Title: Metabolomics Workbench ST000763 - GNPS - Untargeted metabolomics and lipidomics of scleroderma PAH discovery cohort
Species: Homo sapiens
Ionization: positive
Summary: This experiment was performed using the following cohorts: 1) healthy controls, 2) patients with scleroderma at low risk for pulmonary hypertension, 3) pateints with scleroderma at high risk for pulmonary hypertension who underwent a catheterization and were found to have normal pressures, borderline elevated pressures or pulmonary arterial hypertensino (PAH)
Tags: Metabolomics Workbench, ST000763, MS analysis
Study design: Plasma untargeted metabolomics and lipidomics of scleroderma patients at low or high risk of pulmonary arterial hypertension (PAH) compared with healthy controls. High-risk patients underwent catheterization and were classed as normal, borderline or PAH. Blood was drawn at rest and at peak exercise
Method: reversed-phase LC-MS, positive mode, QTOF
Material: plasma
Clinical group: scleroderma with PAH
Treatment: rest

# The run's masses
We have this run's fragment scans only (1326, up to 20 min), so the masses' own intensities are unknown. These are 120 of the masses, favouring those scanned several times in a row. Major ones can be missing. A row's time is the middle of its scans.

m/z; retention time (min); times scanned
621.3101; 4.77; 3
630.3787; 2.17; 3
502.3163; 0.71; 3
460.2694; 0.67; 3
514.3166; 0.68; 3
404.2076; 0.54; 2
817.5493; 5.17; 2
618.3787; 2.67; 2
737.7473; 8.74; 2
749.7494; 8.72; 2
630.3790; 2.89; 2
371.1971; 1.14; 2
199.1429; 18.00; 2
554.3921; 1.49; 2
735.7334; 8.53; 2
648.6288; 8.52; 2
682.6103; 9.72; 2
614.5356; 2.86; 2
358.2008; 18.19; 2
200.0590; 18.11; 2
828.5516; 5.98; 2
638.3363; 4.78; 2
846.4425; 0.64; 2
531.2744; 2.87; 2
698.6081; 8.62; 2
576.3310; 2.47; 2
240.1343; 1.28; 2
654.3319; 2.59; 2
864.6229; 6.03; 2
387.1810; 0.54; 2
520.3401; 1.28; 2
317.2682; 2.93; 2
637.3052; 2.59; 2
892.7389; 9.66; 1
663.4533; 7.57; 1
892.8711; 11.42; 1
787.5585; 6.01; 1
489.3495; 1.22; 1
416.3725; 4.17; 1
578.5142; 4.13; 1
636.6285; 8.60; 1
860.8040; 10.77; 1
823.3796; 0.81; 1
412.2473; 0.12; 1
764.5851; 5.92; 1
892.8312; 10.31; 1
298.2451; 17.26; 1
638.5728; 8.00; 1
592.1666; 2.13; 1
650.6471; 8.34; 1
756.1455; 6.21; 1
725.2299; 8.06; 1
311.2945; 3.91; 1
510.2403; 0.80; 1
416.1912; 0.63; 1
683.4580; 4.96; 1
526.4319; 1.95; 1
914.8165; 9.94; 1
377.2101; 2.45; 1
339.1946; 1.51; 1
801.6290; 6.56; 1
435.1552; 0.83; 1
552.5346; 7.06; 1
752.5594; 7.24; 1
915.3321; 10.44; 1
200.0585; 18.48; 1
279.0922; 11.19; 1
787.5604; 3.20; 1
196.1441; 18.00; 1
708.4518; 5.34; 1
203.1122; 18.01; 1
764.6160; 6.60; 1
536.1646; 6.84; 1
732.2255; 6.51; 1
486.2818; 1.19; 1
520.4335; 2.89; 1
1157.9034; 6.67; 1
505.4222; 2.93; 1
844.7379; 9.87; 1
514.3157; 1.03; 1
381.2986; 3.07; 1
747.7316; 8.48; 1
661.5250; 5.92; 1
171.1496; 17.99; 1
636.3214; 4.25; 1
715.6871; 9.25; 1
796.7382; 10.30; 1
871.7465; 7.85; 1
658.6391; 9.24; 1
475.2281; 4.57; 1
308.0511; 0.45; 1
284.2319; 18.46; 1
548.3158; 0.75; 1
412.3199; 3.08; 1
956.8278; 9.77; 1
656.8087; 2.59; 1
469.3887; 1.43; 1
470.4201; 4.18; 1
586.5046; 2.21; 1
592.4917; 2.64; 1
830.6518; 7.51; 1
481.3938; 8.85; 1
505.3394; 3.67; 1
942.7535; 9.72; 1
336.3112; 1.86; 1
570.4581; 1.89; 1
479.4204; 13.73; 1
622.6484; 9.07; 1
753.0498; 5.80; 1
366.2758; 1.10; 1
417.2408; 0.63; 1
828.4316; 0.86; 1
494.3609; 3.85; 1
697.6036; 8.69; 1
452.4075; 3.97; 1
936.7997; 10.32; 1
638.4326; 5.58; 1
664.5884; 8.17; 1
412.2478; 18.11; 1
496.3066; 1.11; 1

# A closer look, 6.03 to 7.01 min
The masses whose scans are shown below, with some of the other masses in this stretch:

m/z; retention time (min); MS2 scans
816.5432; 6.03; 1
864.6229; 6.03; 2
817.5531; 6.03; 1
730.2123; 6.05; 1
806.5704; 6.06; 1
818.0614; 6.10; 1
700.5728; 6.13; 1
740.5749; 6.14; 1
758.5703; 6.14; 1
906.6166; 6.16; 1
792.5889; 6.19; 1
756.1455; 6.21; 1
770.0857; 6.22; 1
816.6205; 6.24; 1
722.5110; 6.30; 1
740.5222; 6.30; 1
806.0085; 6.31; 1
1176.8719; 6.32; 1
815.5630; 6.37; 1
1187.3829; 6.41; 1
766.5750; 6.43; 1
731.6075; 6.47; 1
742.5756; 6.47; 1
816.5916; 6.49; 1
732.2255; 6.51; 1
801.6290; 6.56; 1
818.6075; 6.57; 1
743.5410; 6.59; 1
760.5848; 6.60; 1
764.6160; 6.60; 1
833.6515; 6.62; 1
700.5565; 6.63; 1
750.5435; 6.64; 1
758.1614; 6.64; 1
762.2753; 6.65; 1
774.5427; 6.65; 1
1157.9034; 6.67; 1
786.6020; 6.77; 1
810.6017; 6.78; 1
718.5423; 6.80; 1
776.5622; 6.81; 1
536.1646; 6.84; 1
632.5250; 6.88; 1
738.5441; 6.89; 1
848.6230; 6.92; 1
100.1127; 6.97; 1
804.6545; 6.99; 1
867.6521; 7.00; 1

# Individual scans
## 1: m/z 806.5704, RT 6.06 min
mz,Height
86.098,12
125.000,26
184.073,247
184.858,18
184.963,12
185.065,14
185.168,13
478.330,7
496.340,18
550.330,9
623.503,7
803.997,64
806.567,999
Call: phosphatidylcholine; PC 38:6; C46H80NO8P; [M+H]+. Only the total of carbons and double bonds is known.
Peak formulas, by exact mass:
  m/z 125.000 C2H6O4P+
  m/z 184.073 C5H15NO4P+
  m/z 806.567 C46H81NO8P+ (precursor)

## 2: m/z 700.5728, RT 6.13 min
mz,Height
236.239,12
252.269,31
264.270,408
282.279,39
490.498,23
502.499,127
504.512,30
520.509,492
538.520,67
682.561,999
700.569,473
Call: Level 3: HexCer 18:1;O2/16:0 | C40H77NO8 | [M+H]+.
Peak formulas, by exact mass:
  m/z 264.270 C18H34N+
  m/z 502.499 C34H64NO+
  m/z 520.509 C34H66NO2+
  m/z 538.520 C34H68NO3+
  m/z 682.561 C40H76NO7+ (H2O lost)
  m/z 700.569 C40H78NO8+ (precursor)

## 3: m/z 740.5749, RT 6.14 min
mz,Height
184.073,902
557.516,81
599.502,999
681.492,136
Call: Tentative composition C40H81N2NaO6P+. The selected precursor is its M+1 isotope peak.

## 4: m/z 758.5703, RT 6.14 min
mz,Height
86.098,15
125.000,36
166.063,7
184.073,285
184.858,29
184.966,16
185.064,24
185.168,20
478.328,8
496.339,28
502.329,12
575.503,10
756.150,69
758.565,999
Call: Level 3: PC 34:2 | C42H80NO8P | [M+H]+.
Peak formulas, by exact mass:
  m/z 125.000 C2H6O4P+
  m/z 184.073 C5H15NO4P+
  m/z 496.339 C24H51NO7P+
  m/z 502.329 C26H49NO6P+
  m/z 758.565 C42H81NO8P+ (precursor)

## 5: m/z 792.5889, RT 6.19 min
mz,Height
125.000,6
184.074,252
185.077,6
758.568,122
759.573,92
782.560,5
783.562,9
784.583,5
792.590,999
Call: Lipid: PC O-38:6 (C46H82NO7P, [M+H]+).
Peak formulas, by exact mass:
  m/z 184.074 C5H15NO4P+
  m/z 792.590 C46H83NO7P+ (precursor)

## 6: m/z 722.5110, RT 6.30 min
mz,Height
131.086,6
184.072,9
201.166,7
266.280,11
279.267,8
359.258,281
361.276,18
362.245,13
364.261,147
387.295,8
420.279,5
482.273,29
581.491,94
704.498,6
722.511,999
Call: C41H73NO7P+; most likely C41H72NO7P as [M+H]+. No structure assigned. Class: Glycerophospholipids.
Peak formulas, by exact mass:
  m/z 359.258 C23H35O3+
  m/z 362.245 C18H37NO4P+
  m/z 364.261 C18H39NO4P+
  m/z 722.511 C41H73NO7P+ (precursor)

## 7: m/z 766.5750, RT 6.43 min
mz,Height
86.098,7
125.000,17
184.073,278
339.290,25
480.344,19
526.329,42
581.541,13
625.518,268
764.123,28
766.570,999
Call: ether phosphatidylcholine; PC O-36:5; C44H80NO7P; [M+H]+.
Peak formulas, by exact mass:
  m/z 125.000 C2H6O4P+
  m/z 184.073 C5H15NO4P+
  m/z 339.290 C21H39O3+
  m/z 480.344 C24H51NO6P+
  m/z 526.329 C28H49NO6P+
  m/z 766.570 C44H81NO7P+ (precursor)

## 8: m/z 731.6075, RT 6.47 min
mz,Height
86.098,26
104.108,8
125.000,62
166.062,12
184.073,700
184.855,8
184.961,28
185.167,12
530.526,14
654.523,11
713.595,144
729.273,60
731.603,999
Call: SM 36:1;O2, C41H83N2O6P, [M+H]+; sphingomyelin by its class-specific fragments. Sum composition; the individual chains are not resolved.
Peak formulas, by exact mass:
  m/z 125.000 C2H6O4P+
  m/z 184.073 C5H15NO4P+
  m/z 713.595 C41H82N2O5P+ (H2O lost)
  m/z 731.603 C41H84N2O6P+ (precursor)

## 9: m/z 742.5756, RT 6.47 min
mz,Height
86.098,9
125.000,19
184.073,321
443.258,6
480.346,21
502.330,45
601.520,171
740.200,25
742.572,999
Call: Level 3: PC O-34:3 | C42H80NO7P | [M+H]+. Only the total of carbons and double bonds is known.
Peak formulas, by exact mass:
  m/z 125.000 C2H6O4P+
  m/z 184.073 C5H15NO4P+
  m/z 480.346 C24H51NO6P+
  m/z 502.330 C26H49NO6P+
  m/z 601.520 C39H69O4+
  m/z 742.572 C42H81NO7P+ (precursor)

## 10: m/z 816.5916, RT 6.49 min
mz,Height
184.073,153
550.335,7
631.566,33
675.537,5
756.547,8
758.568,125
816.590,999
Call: Lipid: PC O-40:8 (C48H82NO7P, [M+H]+). Only the total of carbons and double bonds is known.
Peak formulas, by exact mass:
  m/z 184.073 C5H15NO4P+
  m/z 631.566 C41H75O4+
  m/z 816.590 C48H83NO7P+ (precursor)

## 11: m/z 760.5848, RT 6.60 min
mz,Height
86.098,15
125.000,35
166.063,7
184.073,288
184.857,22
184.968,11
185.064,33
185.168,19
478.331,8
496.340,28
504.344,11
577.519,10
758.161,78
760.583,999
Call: [M+H]+ of PC 34:1, C42H82NO8P (rule-based lipid annotation).
Peak formulas, by exact mass:
  m/z 125.000 C2H6O4P+
  m/z 184.073 C5H15NO4P+
  m/z 496.340 C24H51NO7P+
  m/z 760.583 C42H83NO8P+ (precursor)

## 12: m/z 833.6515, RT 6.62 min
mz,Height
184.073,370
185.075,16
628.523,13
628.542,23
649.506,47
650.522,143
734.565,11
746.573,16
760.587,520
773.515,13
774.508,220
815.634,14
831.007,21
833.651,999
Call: Likely the lipid SM 44:6;O2 (C49H89N2O6P, [M+H]+).
Peak formulas, by exact mass:
  m/z 184.073 C5H15NO4P+
  m/z 628.542 C37H75NO4P+
  m/z 649.506 C38H70N2O4P+
  m/z 760.587 C45H81N2O5P+•
  m/z 833.651 C49H90N2O6P+ (precursor)

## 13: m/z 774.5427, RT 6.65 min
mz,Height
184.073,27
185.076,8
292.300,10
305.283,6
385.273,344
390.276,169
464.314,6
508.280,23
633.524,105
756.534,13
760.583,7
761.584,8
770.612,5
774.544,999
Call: Composition C45H77NO7P+; not identified further. Class: Glycerophospholipids.
Peak formulas, by exact mass:
  m/z 184.073 C5H15NO4P+
  m/z 390.276 C20H41NO4P+
  m/z 508.280 C27H43NO6P+
  m/z 633.524 C43H69O3+
  m/z 774.544 C45H77NO7P+ (precursor)

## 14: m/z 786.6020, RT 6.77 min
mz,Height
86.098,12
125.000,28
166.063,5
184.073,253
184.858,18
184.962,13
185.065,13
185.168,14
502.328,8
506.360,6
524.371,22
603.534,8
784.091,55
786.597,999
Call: [M+H]+ of PC 36:2, C44H84NO8P (rule-based lipid annotation). Sum composition; the individual chains are not resolved.
Peak formulas, by exact mass:
  m/z 125.000 C2H6O4P+
  m/z 184.073 C5H15NO4P+
  m/z 524.371 C26H55NO7P+
  m/z 786.597 C44H85NO8P+ (precursor)

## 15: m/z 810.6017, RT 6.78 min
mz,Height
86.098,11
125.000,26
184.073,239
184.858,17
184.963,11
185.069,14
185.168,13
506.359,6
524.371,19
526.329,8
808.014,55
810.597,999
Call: [M+H]+ of PC 38:4, C46H84NO8P (rule-based lipid annotation). Only the total of carbons and double bonds is known.
Peak formulas, by exact mass:
  m/z 125.000 C2H6O4P+
  m/z 184.073 C5H15NO4P+
  m/z 524.371 C26H55NO7P+
  m/z 810.597 C46H85NO8P+ (precursor)

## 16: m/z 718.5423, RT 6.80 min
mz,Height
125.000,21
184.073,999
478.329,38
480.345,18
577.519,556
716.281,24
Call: Composition C39H77NO8P+; not identified further. Class: Glycerophospholipids.
Peak formulas, by exact mass:
  m/z 184.073 C5H15NO4P+
  m/z 577.519 C37H69O4+

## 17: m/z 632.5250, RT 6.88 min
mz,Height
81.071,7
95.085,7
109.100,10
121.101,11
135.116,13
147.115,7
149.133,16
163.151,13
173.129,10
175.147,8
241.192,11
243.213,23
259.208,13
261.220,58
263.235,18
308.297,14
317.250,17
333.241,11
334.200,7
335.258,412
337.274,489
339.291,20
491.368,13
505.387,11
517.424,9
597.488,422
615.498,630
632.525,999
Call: diacylglycerol; DG 18:2_18:3; C39H66O5; [M+NH4]+.
Peak formulas, by exact mass:
  m/z 261.220 C18H29O+
  m/z 335.258 C21H35O3+
  m/z 337.274 C21H37O3+
  m/z 597.488 C39H65O4+ (H2O + NH3 lost)
  m/z 615.498 C39H67O5+ (NH3 lost)
  m/z 632.525 C39H70NO5+ (precursor)

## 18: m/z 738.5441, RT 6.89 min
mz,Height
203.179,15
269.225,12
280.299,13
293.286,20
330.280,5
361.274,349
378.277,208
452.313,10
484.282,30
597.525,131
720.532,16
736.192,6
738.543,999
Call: C42H77NO7P+; most likely C42H76NO7P as [M+H]+. No structure assigned. Class: Glycerophospholipids.
Peak formulas, by exact mass:
  m/z 203.179 C15H23+
  m/z 293.286 C20H37O+
  m/z 361.274 C23H37O3+
  m/z 484.282 C25H43NO6P+
  m/z 597.525 C40H69O3+
  m/z 720.532 C42H75NO6P+ (H2O lost)
  m/z 738.543 C42H77NO7P+ (precursor)

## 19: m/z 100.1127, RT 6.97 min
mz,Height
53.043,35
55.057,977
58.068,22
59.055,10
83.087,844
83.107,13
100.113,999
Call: Composition C6H14N+; not identified further.

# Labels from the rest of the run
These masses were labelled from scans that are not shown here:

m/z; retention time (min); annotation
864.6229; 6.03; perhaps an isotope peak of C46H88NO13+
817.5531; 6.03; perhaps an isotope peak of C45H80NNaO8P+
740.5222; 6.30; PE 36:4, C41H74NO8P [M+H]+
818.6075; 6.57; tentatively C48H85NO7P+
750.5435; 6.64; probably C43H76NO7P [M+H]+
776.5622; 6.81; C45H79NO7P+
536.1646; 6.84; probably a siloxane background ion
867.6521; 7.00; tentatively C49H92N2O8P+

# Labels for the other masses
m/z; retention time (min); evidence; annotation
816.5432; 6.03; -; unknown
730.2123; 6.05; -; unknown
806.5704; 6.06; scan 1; PC 38:6, C46H80NO8P [M+H]+
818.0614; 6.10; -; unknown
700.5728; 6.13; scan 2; HexCer 18:1;O2/16:0, C40H77NO8 [M+H]+
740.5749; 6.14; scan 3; perhaps an isotope peak of C40H81N2NaO6P+
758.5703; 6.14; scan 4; PC 34:2, C42H80NO8P [M+H]+
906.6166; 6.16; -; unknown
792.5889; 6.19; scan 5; PC O-38:6, C46H82NO7P [M+H]+
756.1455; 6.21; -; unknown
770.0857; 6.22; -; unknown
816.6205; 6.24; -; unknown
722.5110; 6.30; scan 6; probably C41H72NO7P [M+H]+
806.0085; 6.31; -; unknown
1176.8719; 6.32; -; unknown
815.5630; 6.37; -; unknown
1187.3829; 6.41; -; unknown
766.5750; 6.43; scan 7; PC O-36:5, C44H80NO7P [M+H]+
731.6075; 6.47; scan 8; SM 36:1;O2, C41H83N2O6P [M+H]+
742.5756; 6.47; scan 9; PC O-34:3, C42H80NO7P [M+H]+
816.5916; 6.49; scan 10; PC O-40:8, C48H82NO7P [M+H]+
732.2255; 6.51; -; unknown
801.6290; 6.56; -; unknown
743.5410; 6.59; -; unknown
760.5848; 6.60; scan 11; PC 34:1, C42H82NO8P [M+H]+
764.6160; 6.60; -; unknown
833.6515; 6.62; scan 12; likely SM 44:6;O2, C49H89N2O6P [M+H]+
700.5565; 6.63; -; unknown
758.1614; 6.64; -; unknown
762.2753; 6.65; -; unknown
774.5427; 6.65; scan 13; C45H77NO7P+
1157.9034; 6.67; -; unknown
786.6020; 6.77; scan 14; PC 36:2, C44H84NO8P [M+H]+
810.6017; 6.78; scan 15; PC 38:4, C46H84NO8P [M+H]+
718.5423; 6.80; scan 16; C39H77NO8P+
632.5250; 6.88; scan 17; DG 18:2_18:3, C39H66O5 [M+NH4]+
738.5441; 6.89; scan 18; probably C42H76NO7P [M+H]+
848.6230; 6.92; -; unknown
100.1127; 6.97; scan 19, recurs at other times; probably C6H14N+ (perhaps background, or a peak's tail)
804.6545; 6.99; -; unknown